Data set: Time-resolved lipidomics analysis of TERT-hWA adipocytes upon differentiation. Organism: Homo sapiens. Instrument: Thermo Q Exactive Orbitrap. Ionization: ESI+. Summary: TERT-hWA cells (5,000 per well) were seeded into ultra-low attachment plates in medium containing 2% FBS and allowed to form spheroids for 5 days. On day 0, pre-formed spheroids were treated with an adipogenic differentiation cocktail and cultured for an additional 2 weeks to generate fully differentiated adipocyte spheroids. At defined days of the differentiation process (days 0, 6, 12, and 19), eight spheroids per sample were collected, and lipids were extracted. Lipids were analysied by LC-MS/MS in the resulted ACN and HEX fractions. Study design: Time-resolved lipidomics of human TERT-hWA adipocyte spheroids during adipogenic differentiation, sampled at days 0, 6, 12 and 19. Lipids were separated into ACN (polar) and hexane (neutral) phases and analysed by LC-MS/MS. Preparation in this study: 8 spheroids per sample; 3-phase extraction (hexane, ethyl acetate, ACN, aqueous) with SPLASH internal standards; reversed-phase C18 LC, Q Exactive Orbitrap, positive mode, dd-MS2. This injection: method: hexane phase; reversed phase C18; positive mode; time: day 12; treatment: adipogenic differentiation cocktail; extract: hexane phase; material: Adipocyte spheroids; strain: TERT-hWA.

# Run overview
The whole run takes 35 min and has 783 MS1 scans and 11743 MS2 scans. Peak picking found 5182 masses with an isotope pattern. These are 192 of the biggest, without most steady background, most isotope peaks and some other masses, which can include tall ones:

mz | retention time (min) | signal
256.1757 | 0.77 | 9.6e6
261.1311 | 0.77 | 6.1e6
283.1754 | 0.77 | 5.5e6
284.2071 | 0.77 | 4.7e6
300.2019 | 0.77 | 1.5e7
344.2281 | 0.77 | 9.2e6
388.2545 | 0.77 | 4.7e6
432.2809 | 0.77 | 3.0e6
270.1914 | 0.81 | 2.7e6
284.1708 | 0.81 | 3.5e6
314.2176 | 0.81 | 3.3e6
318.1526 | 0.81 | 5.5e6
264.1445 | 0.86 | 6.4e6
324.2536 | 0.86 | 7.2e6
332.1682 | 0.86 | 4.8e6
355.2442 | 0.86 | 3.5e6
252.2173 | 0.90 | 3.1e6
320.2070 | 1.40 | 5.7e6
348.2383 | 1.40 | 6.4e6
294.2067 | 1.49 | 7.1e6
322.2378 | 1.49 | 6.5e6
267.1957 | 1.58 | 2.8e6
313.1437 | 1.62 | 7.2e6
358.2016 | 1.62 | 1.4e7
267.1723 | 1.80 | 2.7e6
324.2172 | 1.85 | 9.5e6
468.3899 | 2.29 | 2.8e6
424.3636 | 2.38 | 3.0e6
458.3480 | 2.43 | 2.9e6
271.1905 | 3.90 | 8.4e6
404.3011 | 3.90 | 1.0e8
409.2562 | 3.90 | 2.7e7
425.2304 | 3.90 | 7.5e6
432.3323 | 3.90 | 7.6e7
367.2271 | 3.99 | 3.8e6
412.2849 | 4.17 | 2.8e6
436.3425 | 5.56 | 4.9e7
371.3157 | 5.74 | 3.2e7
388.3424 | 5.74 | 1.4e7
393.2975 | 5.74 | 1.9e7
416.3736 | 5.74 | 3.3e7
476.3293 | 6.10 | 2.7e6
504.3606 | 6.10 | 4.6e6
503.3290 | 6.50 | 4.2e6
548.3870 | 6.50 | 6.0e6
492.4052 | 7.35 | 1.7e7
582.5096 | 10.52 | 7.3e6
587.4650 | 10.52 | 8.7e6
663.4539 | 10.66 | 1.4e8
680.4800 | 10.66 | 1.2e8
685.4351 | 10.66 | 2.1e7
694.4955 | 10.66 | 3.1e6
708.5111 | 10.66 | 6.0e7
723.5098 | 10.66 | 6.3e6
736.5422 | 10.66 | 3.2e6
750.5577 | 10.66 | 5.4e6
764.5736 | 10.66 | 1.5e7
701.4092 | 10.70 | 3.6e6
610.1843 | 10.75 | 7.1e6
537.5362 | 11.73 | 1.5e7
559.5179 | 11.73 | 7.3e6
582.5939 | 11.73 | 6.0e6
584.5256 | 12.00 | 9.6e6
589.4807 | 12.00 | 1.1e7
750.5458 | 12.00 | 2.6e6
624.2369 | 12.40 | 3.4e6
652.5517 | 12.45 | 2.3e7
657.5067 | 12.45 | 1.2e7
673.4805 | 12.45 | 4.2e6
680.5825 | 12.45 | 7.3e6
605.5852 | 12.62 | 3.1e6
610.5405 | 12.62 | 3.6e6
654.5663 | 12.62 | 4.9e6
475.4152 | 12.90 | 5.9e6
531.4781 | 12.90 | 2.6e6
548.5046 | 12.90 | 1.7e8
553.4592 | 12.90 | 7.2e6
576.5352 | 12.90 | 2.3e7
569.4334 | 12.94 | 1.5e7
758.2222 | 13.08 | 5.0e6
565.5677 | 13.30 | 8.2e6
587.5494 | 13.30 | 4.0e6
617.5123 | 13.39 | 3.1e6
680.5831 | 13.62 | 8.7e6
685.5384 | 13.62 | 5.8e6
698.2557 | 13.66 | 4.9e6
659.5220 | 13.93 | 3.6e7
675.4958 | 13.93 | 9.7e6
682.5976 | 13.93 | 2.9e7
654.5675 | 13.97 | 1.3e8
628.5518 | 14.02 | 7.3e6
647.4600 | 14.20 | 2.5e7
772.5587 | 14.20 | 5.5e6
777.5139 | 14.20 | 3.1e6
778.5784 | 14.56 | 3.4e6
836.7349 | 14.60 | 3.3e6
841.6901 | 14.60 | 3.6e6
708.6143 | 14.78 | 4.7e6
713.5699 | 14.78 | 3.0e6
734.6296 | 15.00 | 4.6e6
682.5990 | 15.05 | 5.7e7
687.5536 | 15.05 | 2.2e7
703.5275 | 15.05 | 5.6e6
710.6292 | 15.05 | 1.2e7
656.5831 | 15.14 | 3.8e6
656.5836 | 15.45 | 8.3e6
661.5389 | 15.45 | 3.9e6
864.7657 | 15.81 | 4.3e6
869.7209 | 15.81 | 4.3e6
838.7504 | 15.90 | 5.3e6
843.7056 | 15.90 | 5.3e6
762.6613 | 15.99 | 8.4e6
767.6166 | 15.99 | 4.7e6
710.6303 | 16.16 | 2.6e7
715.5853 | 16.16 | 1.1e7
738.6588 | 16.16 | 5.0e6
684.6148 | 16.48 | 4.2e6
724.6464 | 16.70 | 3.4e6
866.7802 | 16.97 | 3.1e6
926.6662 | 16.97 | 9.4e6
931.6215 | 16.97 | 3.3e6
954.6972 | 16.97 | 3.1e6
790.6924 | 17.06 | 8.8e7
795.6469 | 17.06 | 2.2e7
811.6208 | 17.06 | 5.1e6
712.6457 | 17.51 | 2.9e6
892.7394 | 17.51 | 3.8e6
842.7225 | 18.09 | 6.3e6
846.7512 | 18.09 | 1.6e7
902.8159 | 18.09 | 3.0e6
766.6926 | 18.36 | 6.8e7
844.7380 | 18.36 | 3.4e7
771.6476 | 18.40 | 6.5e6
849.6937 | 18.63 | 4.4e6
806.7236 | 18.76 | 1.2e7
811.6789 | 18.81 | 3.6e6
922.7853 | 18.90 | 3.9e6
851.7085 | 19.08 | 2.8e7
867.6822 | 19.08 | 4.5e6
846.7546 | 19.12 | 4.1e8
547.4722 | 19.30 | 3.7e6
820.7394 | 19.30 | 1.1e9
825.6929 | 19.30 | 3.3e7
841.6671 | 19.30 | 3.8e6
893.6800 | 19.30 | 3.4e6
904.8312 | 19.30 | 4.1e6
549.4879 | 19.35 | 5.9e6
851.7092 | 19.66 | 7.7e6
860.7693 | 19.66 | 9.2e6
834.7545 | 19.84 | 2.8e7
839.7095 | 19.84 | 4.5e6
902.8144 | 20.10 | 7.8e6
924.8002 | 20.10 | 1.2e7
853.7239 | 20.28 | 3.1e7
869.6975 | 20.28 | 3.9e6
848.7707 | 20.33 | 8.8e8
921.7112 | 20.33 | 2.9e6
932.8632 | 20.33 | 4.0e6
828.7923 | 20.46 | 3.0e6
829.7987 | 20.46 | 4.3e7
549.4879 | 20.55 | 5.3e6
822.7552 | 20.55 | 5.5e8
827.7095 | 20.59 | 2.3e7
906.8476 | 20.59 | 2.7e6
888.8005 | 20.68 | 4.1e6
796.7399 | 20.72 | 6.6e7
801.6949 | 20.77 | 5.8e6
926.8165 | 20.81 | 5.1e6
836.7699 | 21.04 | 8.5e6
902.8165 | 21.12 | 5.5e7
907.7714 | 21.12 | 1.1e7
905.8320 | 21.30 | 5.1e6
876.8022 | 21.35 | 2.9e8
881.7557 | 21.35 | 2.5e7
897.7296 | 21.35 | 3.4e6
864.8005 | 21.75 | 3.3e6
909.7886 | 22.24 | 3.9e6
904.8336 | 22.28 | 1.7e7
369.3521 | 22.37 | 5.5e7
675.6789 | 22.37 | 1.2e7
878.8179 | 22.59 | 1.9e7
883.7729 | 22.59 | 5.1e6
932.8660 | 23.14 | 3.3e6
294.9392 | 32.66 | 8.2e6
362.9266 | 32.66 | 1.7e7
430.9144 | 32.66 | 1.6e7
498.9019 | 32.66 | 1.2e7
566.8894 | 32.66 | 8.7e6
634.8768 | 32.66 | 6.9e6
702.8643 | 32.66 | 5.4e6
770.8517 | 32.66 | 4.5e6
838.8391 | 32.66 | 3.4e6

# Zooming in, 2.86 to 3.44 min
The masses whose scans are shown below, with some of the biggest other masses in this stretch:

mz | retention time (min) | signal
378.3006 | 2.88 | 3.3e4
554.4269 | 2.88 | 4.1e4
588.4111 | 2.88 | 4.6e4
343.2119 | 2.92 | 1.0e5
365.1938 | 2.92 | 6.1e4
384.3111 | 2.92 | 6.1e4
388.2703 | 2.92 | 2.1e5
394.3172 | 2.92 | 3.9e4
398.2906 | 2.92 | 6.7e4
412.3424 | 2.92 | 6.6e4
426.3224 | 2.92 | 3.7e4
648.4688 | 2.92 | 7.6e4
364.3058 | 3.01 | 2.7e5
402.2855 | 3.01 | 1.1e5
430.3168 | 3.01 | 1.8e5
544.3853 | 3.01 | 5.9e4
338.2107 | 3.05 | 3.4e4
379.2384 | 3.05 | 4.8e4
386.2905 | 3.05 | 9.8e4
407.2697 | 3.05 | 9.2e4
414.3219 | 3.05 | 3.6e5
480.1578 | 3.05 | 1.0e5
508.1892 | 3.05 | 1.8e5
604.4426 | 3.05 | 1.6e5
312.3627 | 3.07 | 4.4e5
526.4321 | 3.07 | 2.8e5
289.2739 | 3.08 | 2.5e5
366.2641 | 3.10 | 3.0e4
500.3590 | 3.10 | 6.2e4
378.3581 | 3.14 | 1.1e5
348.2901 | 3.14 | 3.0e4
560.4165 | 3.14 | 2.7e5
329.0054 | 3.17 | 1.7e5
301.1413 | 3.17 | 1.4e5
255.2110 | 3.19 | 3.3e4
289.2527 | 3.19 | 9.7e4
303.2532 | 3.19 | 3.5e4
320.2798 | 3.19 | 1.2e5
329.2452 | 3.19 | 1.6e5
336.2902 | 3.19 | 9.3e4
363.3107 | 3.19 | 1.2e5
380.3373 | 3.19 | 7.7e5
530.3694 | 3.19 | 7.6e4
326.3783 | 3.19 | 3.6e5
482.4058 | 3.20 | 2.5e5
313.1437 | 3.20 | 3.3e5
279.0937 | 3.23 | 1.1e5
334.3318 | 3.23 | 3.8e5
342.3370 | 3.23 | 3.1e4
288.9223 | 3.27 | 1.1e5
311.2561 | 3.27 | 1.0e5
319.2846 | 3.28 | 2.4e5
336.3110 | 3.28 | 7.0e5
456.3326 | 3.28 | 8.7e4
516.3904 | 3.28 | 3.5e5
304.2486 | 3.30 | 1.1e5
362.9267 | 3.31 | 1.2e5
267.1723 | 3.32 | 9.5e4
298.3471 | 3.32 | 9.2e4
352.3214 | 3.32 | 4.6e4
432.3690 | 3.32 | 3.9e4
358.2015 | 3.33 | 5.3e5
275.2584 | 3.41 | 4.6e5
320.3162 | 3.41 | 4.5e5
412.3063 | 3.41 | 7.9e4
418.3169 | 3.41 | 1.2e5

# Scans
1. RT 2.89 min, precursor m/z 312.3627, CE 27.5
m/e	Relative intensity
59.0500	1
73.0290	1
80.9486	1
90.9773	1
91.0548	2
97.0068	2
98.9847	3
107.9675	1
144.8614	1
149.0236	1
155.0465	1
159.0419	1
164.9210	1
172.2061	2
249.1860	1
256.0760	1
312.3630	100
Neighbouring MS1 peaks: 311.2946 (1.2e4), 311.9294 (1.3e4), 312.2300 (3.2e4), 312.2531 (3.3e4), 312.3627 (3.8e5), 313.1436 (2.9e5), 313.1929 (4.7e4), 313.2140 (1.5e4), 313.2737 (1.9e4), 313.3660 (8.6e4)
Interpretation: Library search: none. Formula: undetermined. Low-mass fragments fit 172.2061 C11H26N+, 91.0548 C7H7+, 73.0290 C3H5O2+, 59.0500 C3H7O+. Possible markers: 91.0548 (benzyl or tropylium).

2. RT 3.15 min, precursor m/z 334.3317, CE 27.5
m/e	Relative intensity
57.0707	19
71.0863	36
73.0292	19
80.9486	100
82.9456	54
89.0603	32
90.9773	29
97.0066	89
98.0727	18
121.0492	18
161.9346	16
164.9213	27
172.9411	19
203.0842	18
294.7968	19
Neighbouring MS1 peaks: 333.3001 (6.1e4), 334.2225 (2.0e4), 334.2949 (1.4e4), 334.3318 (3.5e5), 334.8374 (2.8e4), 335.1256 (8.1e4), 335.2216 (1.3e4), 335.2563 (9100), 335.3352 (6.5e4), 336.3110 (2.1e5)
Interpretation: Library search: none. Formula: undetermined. Low-mass fragments fit 89.0603 C4H9O2+, 73.0292 C3H5O2+, 71.0863 C5H11+, 57.0707 C4H9+. Possible markers: 89.0603 (polyethylene glycol unit).

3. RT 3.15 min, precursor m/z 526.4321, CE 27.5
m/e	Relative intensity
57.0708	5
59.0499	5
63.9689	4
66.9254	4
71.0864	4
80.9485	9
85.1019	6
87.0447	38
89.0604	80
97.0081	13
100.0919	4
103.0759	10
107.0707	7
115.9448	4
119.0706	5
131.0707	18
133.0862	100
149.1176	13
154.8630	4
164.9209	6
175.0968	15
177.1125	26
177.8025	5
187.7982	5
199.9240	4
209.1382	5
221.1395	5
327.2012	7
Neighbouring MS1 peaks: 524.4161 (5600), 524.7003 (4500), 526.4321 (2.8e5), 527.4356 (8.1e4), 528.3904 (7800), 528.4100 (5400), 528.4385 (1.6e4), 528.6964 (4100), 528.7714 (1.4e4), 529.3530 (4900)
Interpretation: C27H60NO8+; most likely C27H56O8 as [M+NH4]+. No structure assigned. Estimated probability 0.85. Likely class: Organooxygen compounds.
Ranked candidates for C27H56O8 [M+NH4]+:
CCCCCCCCCCCCCOCCOCCOCCOCCOCCOCCOCCO (26%)
CC(C)CCCCCCCCCCOCCOCCOCCOCCOCCOCCOCCO (7%)
CCCCCCCCCCCC(C)OCCOCCOCCOCCOCCOCCOCCO (in silico) (4%)
none of these (63%)
Fragment ions:
m/z 175.0968 C8H15O4+
m/z 149.1176 C7H17O3+
m/z 131.0707 C6H11O3+
m/z 119.0706 C5H11O3+
m/z 107.0707 C4H11O3+
m/z 103.0759 C5H11O2+
m/z 87.0447 C4H7O2+
m/z 85.1019 C6H13+
m/z 71.0864 C5H11+
m/z 59.0499 C3H7O+
m/z 57.0708 C4H9+

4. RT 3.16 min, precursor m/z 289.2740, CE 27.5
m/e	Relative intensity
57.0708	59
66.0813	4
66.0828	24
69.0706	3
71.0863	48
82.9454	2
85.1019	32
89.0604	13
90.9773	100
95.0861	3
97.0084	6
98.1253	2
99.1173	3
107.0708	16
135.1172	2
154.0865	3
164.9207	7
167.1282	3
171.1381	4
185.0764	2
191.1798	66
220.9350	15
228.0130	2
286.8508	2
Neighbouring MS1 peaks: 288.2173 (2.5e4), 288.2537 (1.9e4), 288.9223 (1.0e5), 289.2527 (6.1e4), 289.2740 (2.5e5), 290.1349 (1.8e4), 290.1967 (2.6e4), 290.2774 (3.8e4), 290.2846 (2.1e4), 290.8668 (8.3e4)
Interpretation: C17H37O3+; most likely C17H36O3 as [M+H]+. No structure assigned. Estimated probability 0.96.
Fragment ions:
m/z 191.1798 C14H23+
m/z 107.0708 C4H11O3+
m/z 85.1019 C6H13+
m/z 71.0863 C5H11+
m/z 57.0708 C4H9+

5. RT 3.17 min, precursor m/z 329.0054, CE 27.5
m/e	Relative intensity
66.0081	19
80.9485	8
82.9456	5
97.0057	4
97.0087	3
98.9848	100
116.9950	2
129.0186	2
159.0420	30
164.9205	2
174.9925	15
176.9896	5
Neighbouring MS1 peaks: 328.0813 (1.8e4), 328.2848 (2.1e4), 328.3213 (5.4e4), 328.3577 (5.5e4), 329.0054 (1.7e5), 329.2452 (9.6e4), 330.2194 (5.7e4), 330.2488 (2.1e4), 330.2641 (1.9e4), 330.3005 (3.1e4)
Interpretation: Best ion formula, uncertain: C9H19Cl3O4P+. The selected precursor is its M+2 isotope peak.

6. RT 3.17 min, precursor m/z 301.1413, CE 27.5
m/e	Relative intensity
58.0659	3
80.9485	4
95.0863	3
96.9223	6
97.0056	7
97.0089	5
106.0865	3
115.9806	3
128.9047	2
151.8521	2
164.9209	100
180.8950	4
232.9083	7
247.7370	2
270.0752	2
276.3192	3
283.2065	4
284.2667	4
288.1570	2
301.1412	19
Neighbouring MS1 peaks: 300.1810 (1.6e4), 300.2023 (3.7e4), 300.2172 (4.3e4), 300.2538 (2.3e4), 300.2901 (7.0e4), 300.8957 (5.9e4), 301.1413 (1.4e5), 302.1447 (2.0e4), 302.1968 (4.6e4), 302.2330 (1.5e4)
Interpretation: The ion is C16H22NaO4+. Another ion of the same compound would help confirm this. Some main peaks are unassigned, so the spectrum may be mixed.

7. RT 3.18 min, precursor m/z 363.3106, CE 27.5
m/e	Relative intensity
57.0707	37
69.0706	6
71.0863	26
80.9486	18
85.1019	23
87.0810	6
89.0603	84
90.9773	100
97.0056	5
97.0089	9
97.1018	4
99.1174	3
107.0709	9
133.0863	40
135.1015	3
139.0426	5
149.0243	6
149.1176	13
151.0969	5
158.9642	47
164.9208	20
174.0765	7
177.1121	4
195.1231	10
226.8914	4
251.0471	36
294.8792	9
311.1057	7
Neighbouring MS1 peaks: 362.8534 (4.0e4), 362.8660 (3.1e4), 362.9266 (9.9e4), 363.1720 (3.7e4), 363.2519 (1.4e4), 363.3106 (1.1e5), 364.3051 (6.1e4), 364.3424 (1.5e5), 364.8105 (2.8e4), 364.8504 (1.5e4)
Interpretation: Tentatively 3,6,9,12-Tetraoxatetracosan-1-ol, CCCCCCCCCCCCOCCOCCOCCOCCO or a related isomer (C20H42O5, [M+H]+). Estimated probability 0.57. Likely class: Organooxygen compounds. The spectrum may be mixed.
Fragment ions:
m/z 195.1231 C8H19O5+
m/z 151.0969 C6H15O4+
m/z 149.1176 C7H17O3+
m/z 107.0709 C4H11O3+
m/z 87.0810 C5H11O+
m/z 85.1019 C6H13+
m/z 71.0863 C5H11+
m/z 69.0706 C5H9+
m/z 57.0707 C4H9+

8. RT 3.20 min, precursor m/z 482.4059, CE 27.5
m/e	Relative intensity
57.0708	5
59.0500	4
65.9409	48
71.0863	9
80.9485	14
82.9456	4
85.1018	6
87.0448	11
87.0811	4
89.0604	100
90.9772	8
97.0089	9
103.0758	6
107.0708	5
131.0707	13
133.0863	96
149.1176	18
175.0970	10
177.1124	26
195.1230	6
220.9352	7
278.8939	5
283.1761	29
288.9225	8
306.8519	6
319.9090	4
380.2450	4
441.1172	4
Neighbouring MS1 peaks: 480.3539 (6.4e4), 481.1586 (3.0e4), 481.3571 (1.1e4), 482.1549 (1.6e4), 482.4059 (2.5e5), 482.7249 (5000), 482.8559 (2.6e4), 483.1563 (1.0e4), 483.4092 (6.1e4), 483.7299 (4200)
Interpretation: C25H56NO7+; most likely C25H52O7 as [M+NH4]+. No structure assigned. Estimated probability 0.86.
Ranked candidates for C25H52O7 [M+NH4]+:
CCCCCCCCCCCCCOCCOCCOCCOCCOCCOCCO (27%)
CCCCCCCCCCCC(C)OCCOCCOCCOCCOCCOCCO (in silico) (8%)
none of these (65%)
Fragment ions:
m/z 283.1761 C12H27O7+
m/z 195.1230 C8H19O5+
m/z 175.0970 C8H15O4+
m/z 149.1176 C7H17O3+
m/z 131.0707 C6H11O3+
m/z 107.0708 C4H11O3+
m/z 103.0758 C5H11O2+
m/z 87.0811 C5H11O+
m/z 87.0448 C4H7O2+
m/z 85.1018 C6H13+
m/z 71.0863 C5H11+
m/z 59.0500 C3H7O+
m/z 57.0708 C4H9+

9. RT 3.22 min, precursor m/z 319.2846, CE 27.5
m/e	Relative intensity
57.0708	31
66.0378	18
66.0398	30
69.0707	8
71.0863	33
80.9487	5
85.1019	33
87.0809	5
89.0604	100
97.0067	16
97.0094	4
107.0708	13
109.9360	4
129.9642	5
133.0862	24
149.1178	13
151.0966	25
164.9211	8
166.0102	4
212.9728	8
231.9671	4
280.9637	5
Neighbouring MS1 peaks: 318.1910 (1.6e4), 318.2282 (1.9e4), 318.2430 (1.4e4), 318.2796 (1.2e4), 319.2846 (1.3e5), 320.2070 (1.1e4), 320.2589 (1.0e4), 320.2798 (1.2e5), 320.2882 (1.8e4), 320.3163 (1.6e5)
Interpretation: C18H39O4+; most likely C18H38O4 as [M+H]+. No structure assigned. Estimated probability 0.94.
Fragment ions:
m/z 151.0966 C6H15O4+
m/z 149.1178 C7H17O3+
m/z 107.0708 C4H11O3+
m/z 87.0809 C5H11O+
m/z 85.1019 C6H13+
m/z 71.0863 C5H11+
m/z 69.0707 C5H9+
m/z 57.0708 C4H9+

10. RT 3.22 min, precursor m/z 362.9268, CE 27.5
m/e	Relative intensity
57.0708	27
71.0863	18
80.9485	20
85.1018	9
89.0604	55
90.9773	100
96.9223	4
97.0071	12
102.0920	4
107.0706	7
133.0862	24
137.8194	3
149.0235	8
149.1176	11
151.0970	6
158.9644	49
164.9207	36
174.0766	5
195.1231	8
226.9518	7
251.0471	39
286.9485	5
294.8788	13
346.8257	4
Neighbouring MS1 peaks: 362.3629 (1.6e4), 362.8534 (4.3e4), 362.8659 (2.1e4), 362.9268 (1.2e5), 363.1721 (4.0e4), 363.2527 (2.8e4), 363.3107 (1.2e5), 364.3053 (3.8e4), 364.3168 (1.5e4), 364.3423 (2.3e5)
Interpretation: Reads as salt cluster ion. Estimated probability 0.94. The spectrum may be mixed.

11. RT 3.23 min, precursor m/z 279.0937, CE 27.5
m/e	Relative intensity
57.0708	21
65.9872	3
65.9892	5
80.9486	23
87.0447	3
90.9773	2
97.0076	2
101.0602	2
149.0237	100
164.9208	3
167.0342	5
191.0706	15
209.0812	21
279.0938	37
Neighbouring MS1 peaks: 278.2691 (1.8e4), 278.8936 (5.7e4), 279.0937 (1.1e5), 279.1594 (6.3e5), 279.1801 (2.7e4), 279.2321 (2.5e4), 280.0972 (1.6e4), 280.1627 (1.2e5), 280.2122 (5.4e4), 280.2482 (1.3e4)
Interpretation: Best ion formula, uncertain: C18H16OP+. Some main peaks are unassigned, so the spectrum may be mixed. The spectrum may be mixed.

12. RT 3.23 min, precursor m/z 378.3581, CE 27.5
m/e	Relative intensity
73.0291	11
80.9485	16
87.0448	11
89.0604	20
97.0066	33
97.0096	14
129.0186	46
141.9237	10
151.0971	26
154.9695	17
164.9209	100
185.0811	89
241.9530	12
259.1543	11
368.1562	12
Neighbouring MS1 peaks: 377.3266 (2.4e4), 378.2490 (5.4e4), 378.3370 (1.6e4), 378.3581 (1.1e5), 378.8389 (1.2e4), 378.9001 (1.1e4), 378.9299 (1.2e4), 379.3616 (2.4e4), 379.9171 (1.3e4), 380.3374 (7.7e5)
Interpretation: Best ion formula, uncertain: C21H48NO4+. Some main peaks are unassigned, so the spectrum may be mixed. The spectrum may be mixed.

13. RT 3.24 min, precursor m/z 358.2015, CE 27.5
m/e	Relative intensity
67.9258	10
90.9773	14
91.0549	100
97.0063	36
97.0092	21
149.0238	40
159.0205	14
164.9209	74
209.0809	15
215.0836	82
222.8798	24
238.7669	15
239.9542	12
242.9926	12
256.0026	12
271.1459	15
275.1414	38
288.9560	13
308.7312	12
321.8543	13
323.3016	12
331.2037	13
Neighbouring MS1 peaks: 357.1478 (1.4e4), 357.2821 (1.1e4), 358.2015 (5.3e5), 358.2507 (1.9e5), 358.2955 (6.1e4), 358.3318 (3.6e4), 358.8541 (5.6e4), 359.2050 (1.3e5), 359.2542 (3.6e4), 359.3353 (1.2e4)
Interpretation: Best ion formula, uncertain: C21H28NO4+. This spectrum alone may not be enough to confirm it. Some main peaks are unassigned, so the spectrum may be mixed.

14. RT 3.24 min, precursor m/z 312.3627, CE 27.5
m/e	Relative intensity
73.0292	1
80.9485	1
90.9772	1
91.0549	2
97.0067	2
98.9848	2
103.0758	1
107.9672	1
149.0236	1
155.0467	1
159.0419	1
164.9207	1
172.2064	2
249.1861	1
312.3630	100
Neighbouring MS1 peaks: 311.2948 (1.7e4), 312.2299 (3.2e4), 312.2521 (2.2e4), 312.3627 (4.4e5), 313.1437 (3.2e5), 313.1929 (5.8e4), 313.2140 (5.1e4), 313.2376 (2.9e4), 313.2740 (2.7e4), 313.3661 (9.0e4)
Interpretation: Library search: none. Formula: undetermined. Low-mass fragments fit 172.2064 C11H26N+, 103.0758 C5H11O2+, 91.0549 C7H7+, 73.0292 C3H5O2+. Possible markers: 91.0549 (benzyl or tropylium).

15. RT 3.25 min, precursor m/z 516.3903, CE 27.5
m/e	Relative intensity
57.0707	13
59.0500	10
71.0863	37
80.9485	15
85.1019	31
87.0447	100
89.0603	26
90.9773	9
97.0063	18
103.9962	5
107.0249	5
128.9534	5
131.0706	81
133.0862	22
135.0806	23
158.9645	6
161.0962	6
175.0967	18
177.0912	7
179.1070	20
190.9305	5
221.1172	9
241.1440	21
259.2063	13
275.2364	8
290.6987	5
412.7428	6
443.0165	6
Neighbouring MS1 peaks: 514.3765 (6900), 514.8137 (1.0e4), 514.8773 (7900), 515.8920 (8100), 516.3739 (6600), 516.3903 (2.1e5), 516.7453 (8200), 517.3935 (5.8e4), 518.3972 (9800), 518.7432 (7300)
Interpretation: Best ion formula, uncertain: C28H54NO7+. Estimated probability 0.68.
Fragment ions:
m/z 259.2063 C18H27O+
m/z 241.1440 C13H21O4+
m/z 221.1172 C13H17O3+
m/z 179.1070 C11H15O2+
m/z 177.0912 C11H13O2+
m/z 175.0967 C8H15O4+
m/z 161.0962 C11H13O+
m/z 135.0806 C9H11O+
m/z 131.0706 C6H11O3+
m/z 87.0447 C4H7O2+
m/z 85.1019 C6H13+
m/z 71.0863 C5H11+
m/z 59.0500 C3H7O+
m/z 57.0707 C4H9+

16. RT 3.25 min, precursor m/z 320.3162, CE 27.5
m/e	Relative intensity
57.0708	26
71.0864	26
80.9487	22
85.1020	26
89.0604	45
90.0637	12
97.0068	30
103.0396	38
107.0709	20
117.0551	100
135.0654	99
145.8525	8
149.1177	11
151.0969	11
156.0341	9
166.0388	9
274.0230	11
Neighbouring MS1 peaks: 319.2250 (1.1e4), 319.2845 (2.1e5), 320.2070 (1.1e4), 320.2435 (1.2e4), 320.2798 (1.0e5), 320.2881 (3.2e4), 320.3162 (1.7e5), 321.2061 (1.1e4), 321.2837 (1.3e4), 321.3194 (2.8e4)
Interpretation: Best ion formula, uncertain: C18H42NO3+. This scan alone may not settle the call. The spectrum may be mixed.

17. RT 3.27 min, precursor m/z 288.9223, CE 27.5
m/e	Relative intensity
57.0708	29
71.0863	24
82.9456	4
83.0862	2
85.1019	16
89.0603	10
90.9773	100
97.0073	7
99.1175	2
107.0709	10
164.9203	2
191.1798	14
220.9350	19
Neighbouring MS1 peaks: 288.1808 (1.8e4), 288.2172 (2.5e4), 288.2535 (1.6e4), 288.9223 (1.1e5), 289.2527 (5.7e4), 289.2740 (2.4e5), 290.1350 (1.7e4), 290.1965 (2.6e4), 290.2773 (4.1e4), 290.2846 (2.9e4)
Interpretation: Reads as inorganic or metal-containing ion. This scan alone may not settle the call. Estimated probability 0.78. The spectrum may be mixed.

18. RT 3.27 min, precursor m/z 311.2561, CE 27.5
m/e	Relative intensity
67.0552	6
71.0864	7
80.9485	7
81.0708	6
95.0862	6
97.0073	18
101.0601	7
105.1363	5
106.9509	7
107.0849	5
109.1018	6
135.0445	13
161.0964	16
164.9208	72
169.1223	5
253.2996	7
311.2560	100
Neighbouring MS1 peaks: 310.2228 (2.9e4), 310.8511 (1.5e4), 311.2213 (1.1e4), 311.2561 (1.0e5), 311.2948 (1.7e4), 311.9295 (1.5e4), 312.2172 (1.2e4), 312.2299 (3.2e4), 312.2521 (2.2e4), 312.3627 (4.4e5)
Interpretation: The ion is C17H36NaO3+. Another ion of the same compound would help confirm this.

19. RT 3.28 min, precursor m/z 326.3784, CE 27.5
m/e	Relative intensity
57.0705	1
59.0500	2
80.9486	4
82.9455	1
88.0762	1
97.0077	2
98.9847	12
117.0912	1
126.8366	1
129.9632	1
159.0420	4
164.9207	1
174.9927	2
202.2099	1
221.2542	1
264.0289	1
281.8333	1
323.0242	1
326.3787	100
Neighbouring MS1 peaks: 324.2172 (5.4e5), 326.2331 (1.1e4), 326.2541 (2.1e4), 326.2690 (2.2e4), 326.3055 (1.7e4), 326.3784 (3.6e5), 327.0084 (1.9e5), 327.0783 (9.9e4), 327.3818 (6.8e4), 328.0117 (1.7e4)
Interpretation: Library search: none. Formula: undetermined. Low-mass fragments fit 88.0762 C4H10NO+, 59.0500 C3H7O+, 57.0705 C4H9+.

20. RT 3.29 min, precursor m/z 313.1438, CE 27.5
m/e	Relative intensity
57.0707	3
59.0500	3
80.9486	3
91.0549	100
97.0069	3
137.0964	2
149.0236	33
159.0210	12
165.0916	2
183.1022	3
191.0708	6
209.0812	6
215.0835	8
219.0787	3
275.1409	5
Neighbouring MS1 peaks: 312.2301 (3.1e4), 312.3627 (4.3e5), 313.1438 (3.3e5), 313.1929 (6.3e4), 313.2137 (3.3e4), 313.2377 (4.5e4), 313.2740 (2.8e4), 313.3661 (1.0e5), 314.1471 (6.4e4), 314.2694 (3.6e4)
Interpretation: Likely Benzyl butyl phthalate, CCCCOC(=O)c1ccccc1C(=O)OCc1ccccc1 or a close isomer (C19H20O4, [M+H]+). Estimated probability 0.83.
Fragment ions:
m/z 209.0812 C11H13O4+
m/z 191.0708 C11H11O3+
m/z 149.0236 C8H5O3+
m/z 91.0549 C7H7+

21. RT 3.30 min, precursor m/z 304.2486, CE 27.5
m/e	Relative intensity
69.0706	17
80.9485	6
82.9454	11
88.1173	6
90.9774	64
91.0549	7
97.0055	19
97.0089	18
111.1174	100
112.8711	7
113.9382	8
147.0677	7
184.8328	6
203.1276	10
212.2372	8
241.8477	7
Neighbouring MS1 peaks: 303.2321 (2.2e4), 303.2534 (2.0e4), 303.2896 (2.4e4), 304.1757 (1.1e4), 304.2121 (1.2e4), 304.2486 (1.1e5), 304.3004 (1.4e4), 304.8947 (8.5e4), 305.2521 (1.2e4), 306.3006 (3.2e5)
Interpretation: The ion is C16H34NO4+. This scan alone may not settle the call.

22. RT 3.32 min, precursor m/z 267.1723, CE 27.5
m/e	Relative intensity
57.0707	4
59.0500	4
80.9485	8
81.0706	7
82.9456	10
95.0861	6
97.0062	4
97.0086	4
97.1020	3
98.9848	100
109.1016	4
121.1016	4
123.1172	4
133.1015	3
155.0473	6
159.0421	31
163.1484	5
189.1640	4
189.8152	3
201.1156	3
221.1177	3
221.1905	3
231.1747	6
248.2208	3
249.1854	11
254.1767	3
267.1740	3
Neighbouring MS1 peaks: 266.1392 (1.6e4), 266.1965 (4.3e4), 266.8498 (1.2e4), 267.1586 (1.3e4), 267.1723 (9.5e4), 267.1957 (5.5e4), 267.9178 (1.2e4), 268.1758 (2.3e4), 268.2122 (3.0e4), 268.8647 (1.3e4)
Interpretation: Likely Tributyl phosphate, CCCCOP(=O)(OCCCC)OCCCC or a close isomer (C12H27O4P, [M+H]+). Estimated probability 0.71. Likely class: Organic phosphoric acids and derivatives. The spectrum may be mixed.
Ranked candidates for C12H27O4P [M+H]+:
Tributyl phosphate, CCCCOP(=O)(OCCCC)OCCCC (38%)
Triisobutyl phosphate, CC(C)COP(=O)(OCC(C)C)OCC(C)C (4%)
none of these (58%)
Fragment ions:
m/z 267.1740 precursor
m/z 163.1484 C12H19+
m/z 155.0473 C4H12O4P+
m/z 123.1172 C9H15+
m/z 121.1016 C9H13+
m/z 109.1016 C8H13+
m/z 98.9848 H4O4P+
m/z 95.0861 C7H11+
m/z 81.0706 C6H9+

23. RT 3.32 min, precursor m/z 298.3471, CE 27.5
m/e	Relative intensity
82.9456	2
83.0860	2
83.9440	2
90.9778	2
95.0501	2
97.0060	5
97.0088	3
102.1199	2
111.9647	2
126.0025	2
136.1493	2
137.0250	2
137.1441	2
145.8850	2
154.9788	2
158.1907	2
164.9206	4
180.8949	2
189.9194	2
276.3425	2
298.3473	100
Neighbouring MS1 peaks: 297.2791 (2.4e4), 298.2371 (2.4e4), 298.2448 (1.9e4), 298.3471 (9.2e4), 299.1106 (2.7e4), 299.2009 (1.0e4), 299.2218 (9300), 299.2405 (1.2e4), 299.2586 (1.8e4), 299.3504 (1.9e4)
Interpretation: Best ion formula, uncertain: C20H44N+.

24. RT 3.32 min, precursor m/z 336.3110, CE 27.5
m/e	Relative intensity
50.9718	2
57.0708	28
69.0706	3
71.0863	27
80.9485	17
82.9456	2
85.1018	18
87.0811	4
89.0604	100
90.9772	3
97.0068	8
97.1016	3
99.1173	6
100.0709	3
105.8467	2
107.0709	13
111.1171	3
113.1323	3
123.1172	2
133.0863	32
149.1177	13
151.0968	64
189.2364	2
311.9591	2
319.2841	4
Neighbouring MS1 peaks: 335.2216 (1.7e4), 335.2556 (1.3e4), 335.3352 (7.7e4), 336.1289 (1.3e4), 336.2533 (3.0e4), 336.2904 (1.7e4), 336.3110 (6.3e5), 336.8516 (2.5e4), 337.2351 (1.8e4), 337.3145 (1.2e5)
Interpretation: Comes out with scan 9, and the two masses fit one molecule, C18H38O4, as [M+H]+ there and [M+NH4]+ here. [M+NH4]+ of C18H38O4: Triethylene Glycol Monododecyl Ether, CCCCCCCCCCCCOCCOCCOCCO, or an isomer much like it. Estimated probability 0.90.
Ranked candidates for C18H38O4 [M+NH4]+:
Triethylene Glycol Monododecyl Ether, CCCCCCCCCCCCOCCOCCOCCO (34%)
2-[2-[2-(10-methylundecoxy)ethoxy]ethoxy]ethanol, CC(C)CCCCCCCCCOCCOCCOCCO (6%)
2-[2-[2-(3-methylundecoxy)ethoxy]ethoxy]ethanol, CCCCCCCCC(C)CCOCCOCCOCCO (5%)
2-[2-[2-(9-methylundecoxy)ethoxy]ethoxy]ethanol, CCC(C)CCCCCCCCOCCOCCOCCO (4%)
2-[2-[2-(5-methylundecoxy)ethoxy]ethoxy]ethanol, CCCCCCC(C)CCCCOCCOCCOCCO (3%)
none of these (48%)
Fragment ions:
m/z 151.0968 C6H15O4+
m/z 149.1177 C7H17O3+
m/z 107.0709 C4H11O3+
m/z 99.1173 C7H15+
m/z 85.1018 C6H13+
m/z 71.0863 C5H11+
m/z 57.0708 C4H9+

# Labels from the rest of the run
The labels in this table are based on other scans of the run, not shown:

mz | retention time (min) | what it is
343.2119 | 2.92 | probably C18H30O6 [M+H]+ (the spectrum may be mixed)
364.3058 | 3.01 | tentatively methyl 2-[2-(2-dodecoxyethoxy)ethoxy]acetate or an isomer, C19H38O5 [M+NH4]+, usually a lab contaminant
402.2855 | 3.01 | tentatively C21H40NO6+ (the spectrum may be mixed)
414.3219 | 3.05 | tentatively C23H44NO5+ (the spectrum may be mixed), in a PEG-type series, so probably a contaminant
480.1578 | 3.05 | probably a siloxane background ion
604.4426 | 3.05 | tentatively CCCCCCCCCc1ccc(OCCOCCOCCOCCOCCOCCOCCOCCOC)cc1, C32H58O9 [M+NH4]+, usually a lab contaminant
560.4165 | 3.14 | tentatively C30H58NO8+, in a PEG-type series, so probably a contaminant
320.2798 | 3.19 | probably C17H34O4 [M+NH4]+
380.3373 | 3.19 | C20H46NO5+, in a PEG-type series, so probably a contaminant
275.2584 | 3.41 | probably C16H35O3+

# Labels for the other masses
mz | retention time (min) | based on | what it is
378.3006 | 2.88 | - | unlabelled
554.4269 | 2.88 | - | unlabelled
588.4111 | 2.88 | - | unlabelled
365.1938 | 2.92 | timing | probably [M+Na]+ of the molecule that gives 343.2119 (C18H30O6)
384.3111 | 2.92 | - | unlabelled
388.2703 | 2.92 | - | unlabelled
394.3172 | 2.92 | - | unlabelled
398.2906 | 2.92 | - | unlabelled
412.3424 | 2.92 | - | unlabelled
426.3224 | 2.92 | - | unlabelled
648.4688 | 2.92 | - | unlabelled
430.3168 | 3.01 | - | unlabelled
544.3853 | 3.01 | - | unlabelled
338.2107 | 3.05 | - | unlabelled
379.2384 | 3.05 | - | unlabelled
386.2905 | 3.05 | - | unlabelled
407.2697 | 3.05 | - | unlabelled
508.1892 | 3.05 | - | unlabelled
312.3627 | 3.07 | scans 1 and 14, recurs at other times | unlabelled (perhaps background, or a peak's tail)
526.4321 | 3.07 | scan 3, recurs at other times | probably C27H56O8 [M+NH4]+ (perhaps background, or a peak's tail)
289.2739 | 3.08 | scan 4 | probably C17H36O3 [M+H]+
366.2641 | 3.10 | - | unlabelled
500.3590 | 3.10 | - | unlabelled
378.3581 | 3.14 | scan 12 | tentatively C21H48NO4+ (the spectrum may be mixed)
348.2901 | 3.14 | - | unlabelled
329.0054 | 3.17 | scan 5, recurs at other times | perhaps an isotope peak of C9H19Cl3O4P+ (perhaps background, or a peak's tail)
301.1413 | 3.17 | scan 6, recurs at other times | probably C16H22NaO4+ (the spectrum may be mixed) (perhaps background, or a peak's tail)
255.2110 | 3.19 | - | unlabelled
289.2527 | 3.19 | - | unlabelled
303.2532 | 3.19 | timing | probably [M+H]+ of the molecule that gives 320.2798 (C17H34O4)
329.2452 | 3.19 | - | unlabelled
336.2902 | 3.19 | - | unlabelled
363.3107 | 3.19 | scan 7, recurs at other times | tentatively 3,6,9,12-Tetraoxatetracosan-1-ol or an isomer, C20H42O5 [M+H]+ (the spectrum may be mixed), usually a lab contaminant (perhaps background, or a peak's tail)
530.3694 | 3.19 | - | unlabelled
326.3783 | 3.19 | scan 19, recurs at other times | unlabelled (perhaps background, or a peak's tail)
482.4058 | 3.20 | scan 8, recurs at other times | probably C25H52O7 [M+NH4]+ (perhaps background, or a peak's tail)
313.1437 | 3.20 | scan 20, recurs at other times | likely Benzyl butyl phthalate or an isomer, C19H20O4 [M+H]+, usually a lab contaminant (perhaps background, or a peak's tail)
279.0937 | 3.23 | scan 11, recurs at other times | tentatively C18H16OP+ (the spectrum may be mixed) (perhaps background, or a peak's tail)
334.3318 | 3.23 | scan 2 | unlabelled
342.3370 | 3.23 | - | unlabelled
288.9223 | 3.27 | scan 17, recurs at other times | probably an inorganic or metal-containing ion (perhaps background, or a peak's tail)
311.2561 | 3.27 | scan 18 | probably C17H36NaO3+
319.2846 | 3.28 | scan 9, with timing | probably [M+H]+ of the molecule that gives 336.3110 (Triethylene Glycol Monododecyl Ether or an isomer), usually a lab contaminant
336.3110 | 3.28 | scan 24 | Triethylene Glycol Monododecyl Ether or an isomer, C18H38O4 [M+NH4]+, usually a lab contaminant
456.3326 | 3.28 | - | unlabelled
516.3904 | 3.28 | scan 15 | tentatively C28H54NO7+, in a PEG-type series, so probably a contaminant
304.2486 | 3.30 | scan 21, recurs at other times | probably C16H34NO4+ (perhaps background, or a peak's tail)
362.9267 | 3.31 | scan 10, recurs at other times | probably a salt cluster ion (perhaps background, or a peak's tail)
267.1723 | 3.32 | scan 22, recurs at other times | likely Tributyl phosphate or an isomer, C12H27O4P [M+H]+ (the spectrum may be mixed), usually a lab contaminant (perhaps background, or a peak's tail)
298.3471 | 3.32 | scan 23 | tentatively C20H44N+
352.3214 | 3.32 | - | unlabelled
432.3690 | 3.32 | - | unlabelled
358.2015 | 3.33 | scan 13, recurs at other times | tentatively C21H28NO4+ (the spectrum may be mixed) (perhaps background, or a peak's tail)
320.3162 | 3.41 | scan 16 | tentatively C18H42NO3+ (the spectrum may be mixed)
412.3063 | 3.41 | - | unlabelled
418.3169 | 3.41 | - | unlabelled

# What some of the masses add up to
- At 2.92 min, 2 masses probably come from one molecule, C18H30O6: 343.2119 [M+H]+ and 365.1938 [M+Na]+.
- At 3.19 min, 2 masses probably come from one molecule, C17H34O4: 320.2798 [M+NH4]+ and 303.2532 [M+H]+.
- At 3.28 min, 2 masses probably come from one molecule, Triethylene Glycol Monododecyl Ether or an isomer (C18H38O4), usually a lab contaminant: 336.3110 [M+NH4]+ and 319.2846 [M+H]+.